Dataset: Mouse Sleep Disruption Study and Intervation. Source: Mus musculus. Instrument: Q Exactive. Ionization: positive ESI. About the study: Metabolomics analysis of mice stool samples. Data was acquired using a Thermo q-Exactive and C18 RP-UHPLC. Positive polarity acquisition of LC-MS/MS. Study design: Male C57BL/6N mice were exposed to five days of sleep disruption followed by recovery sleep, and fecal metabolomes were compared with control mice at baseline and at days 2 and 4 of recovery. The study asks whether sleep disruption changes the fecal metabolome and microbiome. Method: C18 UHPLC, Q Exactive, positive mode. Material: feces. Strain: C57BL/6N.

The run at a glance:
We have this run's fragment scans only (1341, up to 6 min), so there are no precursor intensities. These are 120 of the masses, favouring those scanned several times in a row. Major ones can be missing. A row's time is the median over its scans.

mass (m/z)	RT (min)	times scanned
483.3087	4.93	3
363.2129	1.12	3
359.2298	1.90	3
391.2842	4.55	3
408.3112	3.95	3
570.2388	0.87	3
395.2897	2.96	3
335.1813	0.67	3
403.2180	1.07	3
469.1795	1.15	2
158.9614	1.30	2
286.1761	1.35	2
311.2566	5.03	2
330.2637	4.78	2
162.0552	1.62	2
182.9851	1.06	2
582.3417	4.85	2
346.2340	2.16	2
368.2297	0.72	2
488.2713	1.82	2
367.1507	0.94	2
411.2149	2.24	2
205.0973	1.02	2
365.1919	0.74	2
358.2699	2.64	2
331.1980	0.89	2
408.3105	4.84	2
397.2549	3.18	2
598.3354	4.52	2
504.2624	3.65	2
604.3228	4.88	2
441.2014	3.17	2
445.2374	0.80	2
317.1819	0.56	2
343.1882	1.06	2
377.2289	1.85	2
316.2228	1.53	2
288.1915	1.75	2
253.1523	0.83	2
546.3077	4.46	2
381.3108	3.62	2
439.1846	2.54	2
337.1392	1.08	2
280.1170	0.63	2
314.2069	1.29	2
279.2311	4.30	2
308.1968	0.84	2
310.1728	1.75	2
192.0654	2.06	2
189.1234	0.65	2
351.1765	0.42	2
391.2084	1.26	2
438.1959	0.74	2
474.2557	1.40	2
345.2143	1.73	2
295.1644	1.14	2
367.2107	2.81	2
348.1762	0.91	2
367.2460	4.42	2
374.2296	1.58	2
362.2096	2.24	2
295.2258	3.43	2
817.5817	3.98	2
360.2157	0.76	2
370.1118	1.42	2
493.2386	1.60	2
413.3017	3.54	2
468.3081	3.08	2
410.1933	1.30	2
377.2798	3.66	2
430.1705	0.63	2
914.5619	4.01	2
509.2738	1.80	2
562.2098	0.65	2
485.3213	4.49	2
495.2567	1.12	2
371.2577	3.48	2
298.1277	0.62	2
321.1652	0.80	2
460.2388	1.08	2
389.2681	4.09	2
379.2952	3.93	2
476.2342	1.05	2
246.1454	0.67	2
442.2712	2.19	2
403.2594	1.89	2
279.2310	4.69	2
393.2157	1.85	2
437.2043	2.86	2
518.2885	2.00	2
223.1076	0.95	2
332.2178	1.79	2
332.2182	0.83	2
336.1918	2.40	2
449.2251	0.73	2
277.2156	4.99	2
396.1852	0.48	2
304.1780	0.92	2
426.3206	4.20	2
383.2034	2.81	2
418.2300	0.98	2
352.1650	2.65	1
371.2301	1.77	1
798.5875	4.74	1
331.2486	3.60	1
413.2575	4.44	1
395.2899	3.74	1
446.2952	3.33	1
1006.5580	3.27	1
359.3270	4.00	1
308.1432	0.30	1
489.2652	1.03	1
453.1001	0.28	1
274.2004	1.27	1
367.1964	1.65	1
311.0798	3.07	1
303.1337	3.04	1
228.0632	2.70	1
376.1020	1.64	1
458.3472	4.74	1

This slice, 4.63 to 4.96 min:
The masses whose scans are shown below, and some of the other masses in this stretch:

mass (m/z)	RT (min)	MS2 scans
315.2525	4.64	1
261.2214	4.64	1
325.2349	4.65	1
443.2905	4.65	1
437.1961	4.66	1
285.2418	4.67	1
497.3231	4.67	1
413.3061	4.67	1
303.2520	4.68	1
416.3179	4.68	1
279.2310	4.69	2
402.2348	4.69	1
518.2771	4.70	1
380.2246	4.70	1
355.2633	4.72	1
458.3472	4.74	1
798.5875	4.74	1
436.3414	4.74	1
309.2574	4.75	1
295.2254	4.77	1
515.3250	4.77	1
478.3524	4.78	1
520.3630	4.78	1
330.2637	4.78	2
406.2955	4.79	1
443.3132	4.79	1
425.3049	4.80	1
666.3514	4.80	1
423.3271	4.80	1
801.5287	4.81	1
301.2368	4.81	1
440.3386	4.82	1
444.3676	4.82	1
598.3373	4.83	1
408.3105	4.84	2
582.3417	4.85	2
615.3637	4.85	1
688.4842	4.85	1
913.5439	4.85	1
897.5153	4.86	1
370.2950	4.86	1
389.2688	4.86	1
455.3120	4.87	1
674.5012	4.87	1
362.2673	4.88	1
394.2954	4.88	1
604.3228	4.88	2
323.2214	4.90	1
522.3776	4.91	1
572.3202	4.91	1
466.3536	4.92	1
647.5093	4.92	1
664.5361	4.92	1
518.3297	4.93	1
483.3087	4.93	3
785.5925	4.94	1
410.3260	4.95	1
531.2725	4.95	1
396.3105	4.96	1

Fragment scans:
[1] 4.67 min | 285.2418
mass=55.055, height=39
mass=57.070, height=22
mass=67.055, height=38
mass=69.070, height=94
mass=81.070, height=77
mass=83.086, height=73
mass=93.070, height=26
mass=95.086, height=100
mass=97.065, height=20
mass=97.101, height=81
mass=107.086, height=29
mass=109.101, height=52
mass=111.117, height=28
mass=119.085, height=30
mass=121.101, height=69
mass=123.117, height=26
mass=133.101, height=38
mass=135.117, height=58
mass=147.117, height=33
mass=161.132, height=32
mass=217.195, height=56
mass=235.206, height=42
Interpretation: Ion formula C17H33O3+; adduct and structure open. Confidence 1.00. Class: Fatty Acyls.
Peaks:
55.055 = C4H7+
57.070 = C4H9+
67.055 = C5H7+
69.070 = C5H9+
81.070 = C6H9+
83.086 = C6H11+
93.070 = C7H9+
95.086 = C7H11+
97.065 = C6H9O+
97.101 = C7H13+
107.086 = C8H11+
109.101 = C8H13+
111.117 = C8H15+
119.085 = C9H11+
121.101 = C9H13+
123.117 = C9H15+
133.101 = C10H13+
135.117 = C10H15+
147.117 = C11H15+
217.195 = C16H25+
235.206 = C16H27O+

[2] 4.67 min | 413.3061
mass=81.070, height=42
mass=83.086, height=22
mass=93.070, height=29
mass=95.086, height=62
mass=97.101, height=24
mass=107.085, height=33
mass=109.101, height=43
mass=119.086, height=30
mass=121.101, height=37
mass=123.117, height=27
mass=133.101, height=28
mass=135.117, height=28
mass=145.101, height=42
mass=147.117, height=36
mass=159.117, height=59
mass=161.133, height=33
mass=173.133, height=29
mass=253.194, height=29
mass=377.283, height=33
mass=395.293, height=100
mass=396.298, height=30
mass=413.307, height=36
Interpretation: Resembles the [M+H-H2O]+ spectrum of 9-acetyl-17-hydroxy-10,14-dimethyl-20-oxahexacyclo[11.9.0.0<2,10>.0<4,9>.0<14, 19>.0<19,21>]docosane (CC(=O)C12CCCCC1CC1C3CC4OC45CC(O)CCC5(C)C3CCC12C, m/z 369.2788); the precursor differs by +C2H4O. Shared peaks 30, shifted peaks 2. Ion formula C27H41O3+. The link is tentative.
Peaks:
81.070 = C6H9+
93.070 = C7H9+
95.086 = C7H11+
107.085 = C8H11+
109.101 = C8H13+
119.086 = C9H11+
121.101 = C9H13+
133.101 = C10H13+
135.117 = C10H15+
145.101 = C11H13+
147.117 = C11H15+
159.117 = C12H15+
161.133 = C12H17+
173.133 = C13H17+
377.283 = C27H37O+ (loss of 2 H2O)
395.293 = C27H39O2+ (loss of H2O)
413.307 = C27H41O3+ precursor

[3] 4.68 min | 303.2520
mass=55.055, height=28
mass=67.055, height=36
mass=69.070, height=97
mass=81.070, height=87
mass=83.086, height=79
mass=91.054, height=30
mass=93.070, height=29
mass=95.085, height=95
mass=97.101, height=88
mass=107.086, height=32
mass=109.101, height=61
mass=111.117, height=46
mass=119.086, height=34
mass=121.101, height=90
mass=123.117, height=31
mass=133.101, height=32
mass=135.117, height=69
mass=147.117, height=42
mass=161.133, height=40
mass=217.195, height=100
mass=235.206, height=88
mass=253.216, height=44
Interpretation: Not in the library, but it fragments like Nephrosteranic acid (CCCCCCCCCCCC1OC(=O)C(C)C1C(=O)O) offset by +4.0313 = +H4. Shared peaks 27, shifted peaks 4. Formula C17H34O4, [M+H]+. The formula is firmer than the structure.
Peaks:
55.055 = C4H7+
67.055 = C5H7+
69.070 = C5H9+
81.070 = C6H9+
83.086 = C6H11+
91.054 = C7H7+
93.070 = C7H9+
95.085 = C7H11+
97.101 = C7H13+
107.086 = C8H11+
109.101 = C8H13+
111.117 = C8H15+
119.086 = C9H11+
121.101 = C9H13+
123.117 = C9H15+
133.101 = C10H13+
135.117 = C10H15+
147.117 = C11H15+
161.133 = C12H17+
217.195 = C16H25+
235.206 = C16H27O+

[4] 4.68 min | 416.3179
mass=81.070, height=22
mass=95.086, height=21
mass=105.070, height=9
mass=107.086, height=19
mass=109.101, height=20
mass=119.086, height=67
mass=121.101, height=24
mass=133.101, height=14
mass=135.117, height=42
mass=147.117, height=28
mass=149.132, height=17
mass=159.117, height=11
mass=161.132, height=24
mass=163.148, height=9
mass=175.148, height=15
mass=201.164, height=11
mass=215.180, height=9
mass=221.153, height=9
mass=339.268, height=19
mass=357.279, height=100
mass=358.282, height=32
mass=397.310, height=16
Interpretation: Ion formula C26H42NO3+; adduct and structure open. Confidence 0.96. Class: Steroids and steroid derivatives.
Peaks:
81.070 = C6H9+
95.086 = C7H11+
105.070 = C8H9+
107.086 = C8H11+
109.101 = C8H13+
119.086 = C9H11+
121.101 = C9H13+
133.101 = C10H13+
135.117 = C10H15+
147.117 = C11H15+
149.132 = C11H17+
159.117 = C12H15+
161.132 = C12H17+
163.148 = C12H19+
175.148 = C13H19+
201.164 = C15H21+
215.180 = C16H23+
221.153 = C14H21O2+
339.268 = C24H35O+ (loss of C2H7NO2)
357.279 = C24H37O2+ (loss of C2H5NO)

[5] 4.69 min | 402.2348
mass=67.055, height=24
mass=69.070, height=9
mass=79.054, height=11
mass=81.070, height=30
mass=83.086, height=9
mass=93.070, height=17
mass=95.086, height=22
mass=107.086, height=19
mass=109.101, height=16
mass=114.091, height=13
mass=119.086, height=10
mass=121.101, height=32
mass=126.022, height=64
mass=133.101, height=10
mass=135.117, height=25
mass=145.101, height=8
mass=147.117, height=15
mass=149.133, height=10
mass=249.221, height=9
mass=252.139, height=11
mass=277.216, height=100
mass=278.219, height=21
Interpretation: By mass alone: 149.133 C11H17+, 147.117 C11H15+, 145.101 C11H13+, 135.117 C10H15+, 133.101 C10H13+, 121.101 C9H13+, 119.086 C9H11+, 109.101 C8H13+, 107.086 C8H11+, 95.086 C7H11+, 93.070 C7H9+, 83.086 C6H11+, 81.070 C6H9+, 79.054 C6H7+, 69.070 C5H9+, 67.055 C5H7+.

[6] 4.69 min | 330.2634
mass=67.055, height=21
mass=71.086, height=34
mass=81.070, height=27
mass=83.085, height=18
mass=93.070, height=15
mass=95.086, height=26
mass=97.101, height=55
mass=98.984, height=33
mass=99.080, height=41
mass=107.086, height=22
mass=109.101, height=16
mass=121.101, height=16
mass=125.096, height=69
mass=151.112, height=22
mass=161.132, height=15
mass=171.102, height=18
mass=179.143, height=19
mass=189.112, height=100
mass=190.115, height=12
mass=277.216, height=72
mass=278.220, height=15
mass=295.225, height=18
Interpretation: Likely formula C18H32O4 ([M+NH4]+, ion C18H36NO4+). Confidence 0.98. Class: Fatty Acyls.
Peaks:
67.055 = C5H7+
71.086 = C5H11+
81.070 = C6H9+
83.085 = C6H11+
93.070 = C7H9+
95.086 = C7H11+
97.101 = C7H13+
99.080 = C6H11O+
107.086 = C8H11+
109.101 = C8H13+
121.101 = C9H13+
125.096 = C8H13O+
151.112 = C10H15O+
161.132 = C12H17+
171.102 = C9H15O3+
179.143 = C12H19O+
189.112 = C9H17O4+
277.216 = C18H29O2+ (loss of 2 H2O + NH3)
295.225 = C18H31O3+ (loss of H2O + NH3)

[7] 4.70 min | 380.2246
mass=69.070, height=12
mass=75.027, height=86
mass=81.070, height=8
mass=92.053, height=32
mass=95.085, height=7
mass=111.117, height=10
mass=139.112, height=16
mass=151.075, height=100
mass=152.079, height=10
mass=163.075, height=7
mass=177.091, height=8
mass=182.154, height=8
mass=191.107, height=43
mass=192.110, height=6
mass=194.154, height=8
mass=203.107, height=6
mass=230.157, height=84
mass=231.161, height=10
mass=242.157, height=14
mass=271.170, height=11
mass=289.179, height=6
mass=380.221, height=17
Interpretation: Likely formula C21H33NO3S ([M+H]+, ion C21H34NO3S+). Confidence 0.99. Class: Benzopyrans.
Peaks:
69.070 = C5H9+
75.027 = C3H7S+
81.070 = C6H9+
92.053 = C3H10NS+
95.085 = C7H11+
111.117 = C8H15+
139.112 = C9H15O+
151.075 = C9H11O2+
163.075 = C10H11O2+
177.091 = C11H13O2+
182.154 = C11H20NO+
191.107 = C12H15O2+
194.154 = C12H20NO+
203.107 = C13H15O2+
230.157 = C12H24NOS+
242.157 = C13H24NOS+
271.170 = C18H23O2+
289.179 = C18H25O3+ (loss of C3H9NS)
Structure candidates for C21H33NO3S [M+H]+, most likely first:
CSCCNC(=O)C(C)CCCC1(C)CCc2cc(O)c(C)c(C)c2O1 (in silico) 21%
none of these 79%

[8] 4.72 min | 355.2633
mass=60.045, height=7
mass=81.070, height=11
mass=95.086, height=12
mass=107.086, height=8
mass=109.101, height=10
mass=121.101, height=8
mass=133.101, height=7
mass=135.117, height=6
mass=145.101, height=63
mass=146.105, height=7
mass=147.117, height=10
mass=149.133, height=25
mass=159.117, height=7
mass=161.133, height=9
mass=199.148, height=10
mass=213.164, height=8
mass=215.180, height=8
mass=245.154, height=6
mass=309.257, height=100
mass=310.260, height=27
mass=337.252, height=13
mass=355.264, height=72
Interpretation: Ion formula C24H35O2+; adduct and structure open. Confidence 1.00. Class: Steroids and steroid derivatives. Possibly formed in the source.
Peaks:
81.070 = C6H9+
95.086 = C7H11+
107.086 = C8H11+
109.101 = C8H13+
121.101 = C9H13+
133.101 = C10H13+
135.117 = C10H15+
145.101 = C11H13+
147.117 = C11H15+
149.133 = C11H17+
159.117 = C12H15+
161.133 = C12H17+
199.148 = C15H19+
213.164 = C16H21+
215.180 = C16H23+
245.154 = C16H21O2+
309.257 = C23H33+ (loss of CH2O2)
337.252 = C24H33O+ (loss of H2O)
355.264 = C24H35O2+ precursor

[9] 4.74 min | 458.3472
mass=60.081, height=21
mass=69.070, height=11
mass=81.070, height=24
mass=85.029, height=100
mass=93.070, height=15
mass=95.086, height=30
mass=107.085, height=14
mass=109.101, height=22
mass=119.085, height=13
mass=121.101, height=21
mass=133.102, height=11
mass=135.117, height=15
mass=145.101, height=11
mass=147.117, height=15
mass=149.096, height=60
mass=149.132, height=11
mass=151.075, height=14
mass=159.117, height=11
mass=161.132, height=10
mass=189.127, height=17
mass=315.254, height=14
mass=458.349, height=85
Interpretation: Fragments are those of a acylcarnitine. Mass fits CAR 18:1;O2, C25H47NO6, as [M+H]+.
Peaks:
60.081 = C3H10N+
69.070 = C5H9+
81.070 = C6H9+
85.029 = C4H5O2+
93.070 = C7H9+
95.086 = C7H11+
107.085 = C8H11+
109.101 = C8H13+
119.085 = C9H11+
121.101 = C9H13+
133.102 = C10H13+
135.117 = C10H15+
145.101 = C11H13+
147.117 = C11H15+
149.096 = C10H13O+
149.132 = C11H17+
151.075 = C9H11O2+
159.117 = C12H15+
161.132 = C12H17+
189.127 = C13H17O+
315.254 = C18H35O4+
458.349 = C25H48NO6+ precursor

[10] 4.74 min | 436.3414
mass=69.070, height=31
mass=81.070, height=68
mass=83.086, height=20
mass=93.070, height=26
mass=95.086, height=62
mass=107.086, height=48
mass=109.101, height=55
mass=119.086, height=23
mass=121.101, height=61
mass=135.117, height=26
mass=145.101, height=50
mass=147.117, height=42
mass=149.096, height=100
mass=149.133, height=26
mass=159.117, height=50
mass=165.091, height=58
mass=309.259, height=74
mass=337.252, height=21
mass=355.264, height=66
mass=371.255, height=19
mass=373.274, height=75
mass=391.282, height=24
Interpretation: Ion formula C26H46NO4+; adduct and structure open. Confidence 1.00.
Peaks:
69.070 = C5H9+
81.070 = C6H9+
83.086 = C6H11+
93.070 = C7H9+
95.086 = C7H11+
107.086 = C8H11+
109.101 = C8H13+
119.086 = C9H11+
121.101 = C9H13+
135.117 = C10H15+
145.101 = C11H13+
147.117 = C11H15+
149.096 = C10H13O+
149.133 = C11H17+
159.117 = C12H15+
165.091 = C10H13O2+
309.259 = C23H33+
337.252 = C24H33O+
355.264 = C24H35O2+
373.274 = C24H37O3+
391.282 = C24H39O4+ (loss of C2H7N)

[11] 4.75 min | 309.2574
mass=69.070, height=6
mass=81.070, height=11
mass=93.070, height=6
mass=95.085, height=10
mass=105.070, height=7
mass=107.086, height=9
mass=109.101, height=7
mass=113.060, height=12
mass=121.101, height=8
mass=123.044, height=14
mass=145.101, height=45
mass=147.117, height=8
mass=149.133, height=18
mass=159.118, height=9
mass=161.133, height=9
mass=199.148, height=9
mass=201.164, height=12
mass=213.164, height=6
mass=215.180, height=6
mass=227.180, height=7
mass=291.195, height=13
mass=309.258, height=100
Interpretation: Ion formula C23H33+; adduct and structure open. Possibly formed in the source. Confidence 0.98.
Peaks:
69.070 = C5H9+
81.070 = C6H9+
93.070 = C7H9+
95.085 = C7H11+
105.070 = C8H9+
107.086 = C8H11+
109.101 = C8H13+
121.101 = C9H13+
145.101 = C11H13+
147.117 = C11H15+
149.133 = C11H17+
159.118 = C12H15+
161.133 = C12H17+
199.148 = C15H19+
201.164 = C15H21+
213.164 = C16H21+ (loss of C7H12)
215.180 = C16H23+ (loss of C7H10)
227.180 = C17H23+ (loss of C6H10)
309.258 = C23H33+ precursor

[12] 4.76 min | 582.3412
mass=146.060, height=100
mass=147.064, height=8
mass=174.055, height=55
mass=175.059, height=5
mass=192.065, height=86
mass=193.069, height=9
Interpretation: Ion formula C34H48NO7+; adduct and structure open. Confidence 0.98. Class: Steroids and steroid derivatives.
Peaks:
146.060 = C9H8NO+
174.055 = C10H8NO2+
192.065 = C10H10NO3+

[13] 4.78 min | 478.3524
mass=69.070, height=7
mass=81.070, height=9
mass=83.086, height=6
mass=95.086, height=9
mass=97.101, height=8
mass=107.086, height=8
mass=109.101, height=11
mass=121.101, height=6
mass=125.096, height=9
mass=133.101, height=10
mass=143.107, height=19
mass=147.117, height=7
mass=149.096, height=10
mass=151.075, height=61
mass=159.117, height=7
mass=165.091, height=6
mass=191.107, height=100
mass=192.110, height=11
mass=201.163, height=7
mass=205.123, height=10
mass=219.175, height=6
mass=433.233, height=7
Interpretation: Likely formula C28H44O5 ([M+NH4]+, ion C28H48NO5+). Confidence 0.99. Class: Prenol lipids.
Peaks:
69.070 = C5H9+
81.070 = C6H9+
83.086 = C6H11+
95.086 = C7H11+
97.101 = C7H13+
107.086 = C8H11+
109.101 = C8H13+
121.101 = C9H13+
125.096 = C8H13O+
133.101 = C10H13+
143.107 = C8H15O2+
147.117 = C11H15+
149.096 = C10H13O+
151.075 = C9H11O2+
159.117 = C12H15+
165.091 = C10H13O2+
191.107 = C12H15O2+
201.163 = C15H21+
205.123 = C13H17O2+
219.175 = C15H23O+

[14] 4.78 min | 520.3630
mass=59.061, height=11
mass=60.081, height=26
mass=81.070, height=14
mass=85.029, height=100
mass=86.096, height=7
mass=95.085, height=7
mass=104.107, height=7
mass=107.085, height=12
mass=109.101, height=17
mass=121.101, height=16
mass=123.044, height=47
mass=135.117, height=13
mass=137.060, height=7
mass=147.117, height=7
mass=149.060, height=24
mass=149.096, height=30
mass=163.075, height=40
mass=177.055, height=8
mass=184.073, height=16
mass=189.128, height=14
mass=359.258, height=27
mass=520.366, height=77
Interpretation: Likely formula C30H49NO6 ([M+H]+, ion C30H50NO6+). Confidence 0.75.
Peaks:
60.081 = C3H10N+
81.070 = C6H9+
85.029 = C4H5O2+
86.096 = C5H12N+
95.085 = C7H11+
104.107 = C5H14NO+
107.085 = C8H11+
109.101 = C8H13+
121.101 = C9H13+
123.044 = C7H7O2+
135.117 = C10H15+
137.060 = C8H9O2+
147.117 = C11H15+
149.060 = C9H9O2+
149.096 = C10H13O+
163.075 = C10H11O2+
177.055 = C10H9O3+
189.128 = C13H17O+
359.258 = C23H35O3+
520.366 = C30H50NO6+ precursor
Structure candidates for C30H49NO6 [M+H]+, most likely first:
C[N+](C)(C)CC(CC(=O)[O-])OC(=O)CCCCCC=CCCCCCCCCCc1cc(O)cc(O)c1 (in silico) 18%
none of these 82%

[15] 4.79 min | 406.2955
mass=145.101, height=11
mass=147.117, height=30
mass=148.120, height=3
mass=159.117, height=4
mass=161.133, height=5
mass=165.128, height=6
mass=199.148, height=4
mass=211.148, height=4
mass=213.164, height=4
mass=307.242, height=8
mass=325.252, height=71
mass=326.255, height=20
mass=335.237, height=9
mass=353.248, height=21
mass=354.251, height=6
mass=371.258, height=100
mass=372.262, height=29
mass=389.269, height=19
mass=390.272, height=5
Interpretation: Likely formula C24H36O4 ([M+NH4]+, ion C24H40NO4+). Confidence 0.98. Class: Steroids and steroid derivatives.
Peaks:
145.101 = C11H13+
147.117 = C11H15+
161.133 = C12H17+
165.128 = C11H17O+
213.164 = C16H21+
307.242 = C23H31+
325.252 = C23H33O+
335.237 = C24H31O+
353.248 = C24H33O2+ (loss of 2 H2O + NH3)
371.258 = C24H35O3+ (loss of H2O + NH3)
389.269 = C24H37O4+ (loss of NH3)
Structure candidates for C24H36O4 [M+NH4]+, most likely first:
3,12-Diketocholanic acid, CC(CCC(=O)O)C1CCC2C3CCC4CC(=O)CCC4(C)C3CC(=O)C12C 45%
3,7-Diketocholanic acid, CC(CCC(=O)O)C1CCC2C3C(=O)CC4CC(=O)CCC4(C)C3CCC12C 7%
none of these 48%

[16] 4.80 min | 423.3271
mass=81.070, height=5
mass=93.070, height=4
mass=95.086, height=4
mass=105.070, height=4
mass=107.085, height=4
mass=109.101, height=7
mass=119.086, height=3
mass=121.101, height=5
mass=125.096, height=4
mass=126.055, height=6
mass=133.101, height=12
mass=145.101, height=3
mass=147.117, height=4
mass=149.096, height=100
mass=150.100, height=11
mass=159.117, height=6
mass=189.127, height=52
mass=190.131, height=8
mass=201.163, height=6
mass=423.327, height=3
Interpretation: Ion formula C29H43O2+; adduct and structure open. Confidence 0.99. Class: Prenol lipids.
Peaks:
81.070 = C6H9+
95.086 = C7H11+
109.101 = C8H13+
121.101 = C9H13+
125.096 = C8H13O+
133.101 = C10H13+
149.096 = C10H13O+
159.117 = C12H15+
189.127 = C13H17O+
201.163 = C15H21+
423.327 = C29H43O2+ precursor

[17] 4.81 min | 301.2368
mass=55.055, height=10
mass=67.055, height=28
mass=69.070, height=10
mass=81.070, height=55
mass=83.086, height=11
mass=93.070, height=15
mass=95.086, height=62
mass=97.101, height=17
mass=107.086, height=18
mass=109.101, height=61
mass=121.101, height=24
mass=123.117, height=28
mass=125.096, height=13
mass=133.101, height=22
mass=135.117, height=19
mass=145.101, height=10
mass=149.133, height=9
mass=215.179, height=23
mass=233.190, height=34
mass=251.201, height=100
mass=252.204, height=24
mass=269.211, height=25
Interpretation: Likely formula C17H32O4 ([M+H]+, ion C17H33O4+). Confidence 0.98. Class: Fatty Acyls.
Peaks:
55.055 = C4H7+
67.055 = C5H7+
69.070 = C5H9+
81.070 = C6H9+
83.086 = C6H11+
93.070 = C7H9+
95.086 = C7H11+
97.101 = C7H13+
107.086 = C8H11+
109.101 = C8H13+
121.101 = C9H13+
123.117 = C9H15+
125.096 = C8H13O+
133.101 = C10H13+
135.117 = C10H15+
145.101 = C11H13+
149.133 = C11H17+
215.179 = C16H23+
233.190 = C16H25O+
251.201 = C16H27O2+
269.211 = C16H29O3+ (loss of CH4O)
Structure candidates for C17H32O4 [M+H]+, most likely first:
methyl 16-hydroxy-9-oxohexadecanoate, COC(=O)CCCCCCCC(=O)CCCCCCCO 49%
methyl 16-hydroxy-8-oxohexadecanoate, COC(=O)CCCCCCC(=O)CCCCCCCCO 5%
none of these 46%

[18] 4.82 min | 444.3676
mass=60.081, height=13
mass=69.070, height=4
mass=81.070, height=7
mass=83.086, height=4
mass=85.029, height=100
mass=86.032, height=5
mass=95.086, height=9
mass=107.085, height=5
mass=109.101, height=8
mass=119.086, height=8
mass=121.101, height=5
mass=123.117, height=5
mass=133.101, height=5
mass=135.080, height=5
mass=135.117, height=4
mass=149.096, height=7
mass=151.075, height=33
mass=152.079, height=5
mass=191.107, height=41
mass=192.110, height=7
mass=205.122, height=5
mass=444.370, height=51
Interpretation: CAR 18:0;O, C25H49NO5, [M+H]+; acylcarnitine by its class-specific fragments.
Peaks:
60.081 = C3H10N+
69.070 = C5H9+
81.070 = C6H9+
85.029 = C4H5O2+
95.086 = C7H11+
107.085 = C8H11+
109.101 = C8H13+
119.086 = C9H11+
121.101 = C9H13+
123.117 = C9H15+
133.101 = C10H13+
135.080 = C9H11O+
135.117 = C10H15+
149.096 = C10H13O+
151.075 = C9H11O2+
191.107 = C12H15O2+
205.122 = C13H17O2+
444.370 = C25H50NO5+ precursor

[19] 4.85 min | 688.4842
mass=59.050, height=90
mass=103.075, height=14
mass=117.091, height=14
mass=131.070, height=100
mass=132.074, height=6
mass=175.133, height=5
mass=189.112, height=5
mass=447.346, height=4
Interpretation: Likely formula C33H66O13 ([M+NH4]+, ion C33H70NO13+). Confidence 0.96. Class: Organooxygen compounds.
Peaks:
59.050 = C3H7O+
103.075 = C5H11O2+
117.091 = C6H13O2+
131.070 = C6H11O3+
175.133 = C9H19O3+
189.112 = C9H17O4+
Structure candidates for C33H66O13 [M+NH4]+, most likely first:
CC(O)COC(C)COC(C)COC(C)COC(C)COC(C)COC(C)COC(C)COC(C)COC(C)COC(C)C(=O)O (in silico) 10%
CC(O)COC(C)COC(C)COC(C)COC(C)COC(C)COC(C)COC(C)COC(C)COC(C)COCCC(=O)O 8%
none of these 82%

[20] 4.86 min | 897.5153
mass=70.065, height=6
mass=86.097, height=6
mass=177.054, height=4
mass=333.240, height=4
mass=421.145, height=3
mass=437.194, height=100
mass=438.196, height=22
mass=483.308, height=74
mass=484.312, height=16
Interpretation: By mass alone: 86.097 C5H12N+, 70.065 C4H8N+.

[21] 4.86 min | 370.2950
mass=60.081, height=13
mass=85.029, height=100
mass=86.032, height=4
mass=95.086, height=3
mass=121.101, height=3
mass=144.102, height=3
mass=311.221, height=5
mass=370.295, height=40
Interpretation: CAR 14:1, C21H39NO4, [M+H]+; acylcarnitine by its class-specific fragments.
Peaks:
60.081 = C3H10N+
85.029 = C4H5O2+
311.221 = C18H31O4+ (loss of C3H9N)
370.295 = C21H40NO4+ precursor

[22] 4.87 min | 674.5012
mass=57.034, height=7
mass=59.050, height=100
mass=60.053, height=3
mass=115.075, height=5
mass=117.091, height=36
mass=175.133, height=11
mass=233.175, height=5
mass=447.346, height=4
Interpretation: PPG (11), CC(O)COC(C)COC(C)COC(C)COC(C)COC(C)COC(C)COC(C)COC(C)COC(C)COC(C)CO; C33H68O12, [M+NH4]+. No standard was run. Confidence 0.94. Class: Organooxygen compounds.
Peaks:
57.034 = C3H5O+
59.050 = C3H7O+
115.075 = C6H11O2+
117.091 = C6H13O2+
175.133 = C9H19O3+
233.175 = C12H25O4+
Structure candidates for C33H68O12 [M+NH4]+, most likely first:
PPG (11), CC(O)COC(C)COC(C)COC(C)COC(C)COC(C)COC(C)COC(C)COC(C)COC(C)COC(C)CO 94%
none of these 6%

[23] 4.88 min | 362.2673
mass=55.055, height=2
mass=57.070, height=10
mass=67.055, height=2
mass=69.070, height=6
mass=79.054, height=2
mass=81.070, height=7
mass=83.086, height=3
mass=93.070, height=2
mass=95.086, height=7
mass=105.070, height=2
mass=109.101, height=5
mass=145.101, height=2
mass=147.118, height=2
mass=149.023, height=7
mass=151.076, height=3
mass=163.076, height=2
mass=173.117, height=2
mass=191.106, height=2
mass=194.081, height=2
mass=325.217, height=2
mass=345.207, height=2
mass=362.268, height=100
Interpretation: Best ion formula, uncertain: C22H36NO3+. Confidence 0.80.
Peaks:
55.055 = C4H7+
57.070 = C4H9+
67.055 = C5H7+
69.070 = C5H9+
79.054 = C6H7+
81.070 = C6H9+
83.086 = C6H11+
93.070 = C7H9+
95.086 = C7H11+
105.070 = C8H9+
109.101 = C8H13+
145.101 = C11H13+
147.118 = C11H15+
149.023 = C8H5O3+
151.076 = C9H11O2+
163.076 = C10H11O2+
173.117 = C9H17O3+
191.106 = C12H15O2+
194.081 = C10H12NO3+
362.268 = C22H36NO3+ precursor

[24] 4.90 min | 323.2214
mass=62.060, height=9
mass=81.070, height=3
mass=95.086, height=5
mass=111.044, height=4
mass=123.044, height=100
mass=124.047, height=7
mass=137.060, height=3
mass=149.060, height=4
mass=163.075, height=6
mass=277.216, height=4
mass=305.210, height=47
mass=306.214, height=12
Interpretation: Ion formula C19H31O4+; adduct and structure open. Confidence 1.00.
Peaks:
95.086 = C7H11+
123.044 = C7H7O2+
163.075 = C10H11O2+
277.216 = C18H29O2+ (loss of CH2O2)
305.210 = C19H29O3+ (loss of H2O)

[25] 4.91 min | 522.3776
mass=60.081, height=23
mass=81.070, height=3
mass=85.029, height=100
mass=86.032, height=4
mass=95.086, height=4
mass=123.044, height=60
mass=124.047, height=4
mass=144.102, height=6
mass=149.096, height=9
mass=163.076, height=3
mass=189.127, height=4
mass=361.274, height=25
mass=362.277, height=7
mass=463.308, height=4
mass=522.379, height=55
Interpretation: Likely formula C30H51NO6 ([M+H]+, ion C30H52NO6+). Confidence 0.96. Class: Fatty Acyls.
Peaks:
60.081 = C3H10N+
85.029 = C4H5O2+
123.044 = C7H7O2+
144.102 = C7H14NO2+
149.096 = C10H13O+
189.127 = C13H17O+
361.274 = C23H37O3+
463.308 = C27H43O6+ (loss of C3H9N)
522.379 = C30H52NO6+ precursor
Structure candidates for C30H51NO6 [M+H]+, most likely first:
C[N+](C)(C)CC(CC(=O)[O-])OC(=O)CCCCCCCCCCCCCCCCc1cc(O)cc(O)c1 (in silico) 18%
CC(CCCCCCCCCCCCCCc1cc(O)cc(O)c1)C(=O)OC(CC(=O)[O-])C[N+](C)(C)C (in silico) 3%
none of these 79%

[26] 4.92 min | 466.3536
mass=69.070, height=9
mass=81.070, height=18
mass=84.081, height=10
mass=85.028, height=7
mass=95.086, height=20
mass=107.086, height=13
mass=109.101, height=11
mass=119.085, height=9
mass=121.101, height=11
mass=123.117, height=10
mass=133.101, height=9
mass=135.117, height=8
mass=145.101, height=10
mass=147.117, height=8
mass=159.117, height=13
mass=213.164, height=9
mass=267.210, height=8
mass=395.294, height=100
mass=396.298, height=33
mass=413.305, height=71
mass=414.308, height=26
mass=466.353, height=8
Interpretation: Likely formula C27H44O5 ([M+NH4]+, ion C27H48NO5+). Confidence 0.92. Class: Steroids and steroid derivatives.
Peaks:
69.070 = C5H9+
81.070 = C6H9+
85.028 = C4H5O2+
95.086 = C7H11+
107.086 = C8H11+
109.101 = C8H13+
119.085 = C9H11+
121.101 = C9H13+
123.117 = C9H15+
133.101 = C10H13+
135.117 = C10H15+
145.101 = C11H13+
147.117 = C11H15+
159.117 = C12H15+
213.164 = C16H21+
395.294 = C27H39O2+
413.305 = C27H41O3+ (loss of 2 H2O + NH3)
466.353 = C27H48NO5+ precursor
Structure candidates for C27H44O5 [M+NH4]+, most likely first:
CC(=CCCC(C)C1CCC2C3C(O)CC4CC(O)CCC4(C)C3CC(O)C12C)C(=O)O 16%
C=CCC1C(O)C2C(CC(O)C3(C)C(C(C)CCC(=O)O)CCC23)C2(C)CCC(O)CC12 7%
none of these 77%

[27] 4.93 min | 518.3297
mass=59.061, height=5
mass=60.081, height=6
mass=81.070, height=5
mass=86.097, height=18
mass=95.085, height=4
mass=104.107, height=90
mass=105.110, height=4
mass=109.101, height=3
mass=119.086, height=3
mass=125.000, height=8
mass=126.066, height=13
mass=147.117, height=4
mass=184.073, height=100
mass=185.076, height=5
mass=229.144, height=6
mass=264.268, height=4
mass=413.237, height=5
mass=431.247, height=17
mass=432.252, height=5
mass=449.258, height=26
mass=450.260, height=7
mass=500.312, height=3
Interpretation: By mass alone: 104.107 C5H14NO+, 86.097 C5H12N+, 60.081 C3H10N+. Often a marker: 104.107 (choline); isomers are possible.

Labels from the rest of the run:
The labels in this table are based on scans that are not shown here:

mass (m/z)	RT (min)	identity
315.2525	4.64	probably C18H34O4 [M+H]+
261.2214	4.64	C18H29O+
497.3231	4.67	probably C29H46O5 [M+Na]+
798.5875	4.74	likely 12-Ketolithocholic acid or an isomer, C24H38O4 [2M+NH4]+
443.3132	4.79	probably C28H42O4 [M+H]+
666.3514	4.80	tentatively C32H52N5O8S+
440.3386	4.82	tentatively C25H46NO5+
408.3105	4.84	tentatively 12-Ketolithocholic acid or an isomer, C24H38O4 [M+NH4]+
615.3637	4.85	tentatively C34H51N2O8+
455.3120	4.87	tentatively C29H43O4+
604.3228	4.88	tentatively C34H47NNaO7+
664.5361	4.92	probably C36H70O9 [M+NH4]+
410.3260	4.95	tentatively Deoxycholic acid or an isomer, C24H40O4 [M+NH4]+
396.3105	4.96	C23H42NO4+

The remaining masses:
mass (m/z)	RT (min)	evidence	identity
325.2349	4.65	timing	probably [M+Na]+ of the molecule that gives 303.2520 (C17H34O4)
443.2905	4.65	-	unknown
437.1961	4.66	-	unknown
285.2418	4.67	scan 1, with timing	probably [M+H-H2O]+ of the molecule that gives 303.2520 (C17H34O4)
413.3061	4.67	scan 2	C27H41O3+
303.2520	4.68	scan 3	probably C17H34O4 [M+H]+
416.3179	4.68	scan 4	C26H42NO3+
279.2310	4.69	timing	probably [M+H-2H2O]+ of the molecule that gives 315.2525 (C18H34O4)
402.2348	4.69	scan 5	unknown
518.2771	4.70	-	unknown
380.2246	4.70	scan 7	probably C21H33NO3S [M+H]+
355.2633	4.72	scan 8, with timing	probably [M+H-2H2O]+ of the molecule that gives 798.5875 (likely 12-Ketolithocholic acid or an isomer)
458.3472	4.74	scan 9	CAR 18:1;O2, C25H47NO6 [M+H]+
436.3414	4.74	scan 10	C26H46NO4+
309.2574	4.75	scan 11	probably C23H33+
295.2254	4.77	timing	probably [M+H-H2O]+ of the molecule that gives 330.2637 (C18H32O4)
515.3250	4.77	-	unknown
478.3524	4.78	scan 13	probably C28H44O5 [M+NH4]+
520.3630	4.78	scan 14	probably C30H49NO6 [M+H]+
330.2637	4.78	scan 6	probably C18H32O4 [M+NH4]+
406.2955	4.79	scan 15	probably C24H36O4 [M+NH4]+
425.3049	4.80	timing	probably [M+H-2H2O]+ of the molecule that gives 478.3524 (C28H44O5)
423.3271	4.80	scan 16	C29H43O2+
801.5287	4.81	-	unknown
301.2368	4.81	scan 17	probably C17H32O4 [M+H]+
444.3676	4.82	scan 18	CAR 18:0;O, C25H49NO5 [M+H]+
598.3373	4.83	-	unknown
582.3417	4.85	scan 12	C34H48NO7+
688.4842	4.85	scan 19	probably C33H66O13 [M+NH4]+
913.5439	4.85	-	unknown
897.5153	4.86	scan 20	unknown
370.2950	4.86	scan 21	CAR 14:1, C21H39NO4 [M+H]+
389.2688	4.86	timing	probably [M+H]+ of the molecule that gives 406.2955 (C24H36O4)
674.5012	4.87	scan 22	PPG (11), C33H68O12 [M+NH4]+, usually a lab contaminant
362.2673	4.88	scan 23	tentatively C22H36NO3+
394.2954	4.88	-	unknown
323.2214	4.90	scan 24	C19H31O4+
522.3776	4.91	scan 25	probably C30H51NO6 [M+H]+
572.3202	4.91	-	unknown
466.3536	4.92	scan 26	probably C27H44O5 [M+NH4]+
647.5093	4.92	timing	probably [M+H]+ of the molecule that gives 664.5361 (C36H70O9)
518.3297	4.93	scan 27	unknown
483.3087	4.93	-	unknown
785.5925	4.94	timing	probably [2M+H]+ of the molecule that gives 410.3260 (tentatively Deoxycholic acid or an isomer)
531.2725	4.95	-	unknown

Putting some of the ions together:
- At 4.64 min, 2 masses probably come from one molecule, C18H34O4: 315.2525 [M+H]+ and 279.2310 [M+H-2H2O]+.
- At 4.68 min, 3 masses probably come from one molecule, C17H34O4: 303.2520 [M+H]+, 325.2349 [M+Na]+ and 285.2418 [M+H-H2O]+.
- At 4.74 min, 2 masses probably come from one molecule, likely 12-Ketolithocholic acid or an isomer (C24H38O4): 798.5875 [2M+NH4]+ and 355.2633 [M+H-2H2O]+.
- At 4.78 min, 2 masses probably come from one molecule, C28H44O5: 478.3524 [M+NH4]+ and 425.3049 [M+H-2H2O]+.
- At 4.78 min, 2 masses probably come from one molecule, C18H32O4: 330.2637 [M+NH4]+ and 295.2254 [M+H-H2O]+.
- At 4.79 min, 2 masses probably come from one molecule, C24H36O4: 406.2955 [M+NH4]+ and 389.2688 [M+H]+.
- At 4.92 min, 2 masses probably come from one molecule, C36H70O9: 664.5361 [M+NH4]+ and 647.5093 [M+H]+.
- At 4.95 min, 2 masses probably come from one molecule, tentatively Deoxycholic acid or an isomer (C24H40O4): 410.3260 [M+NH4]+ and 785.5925 [2M+H]+.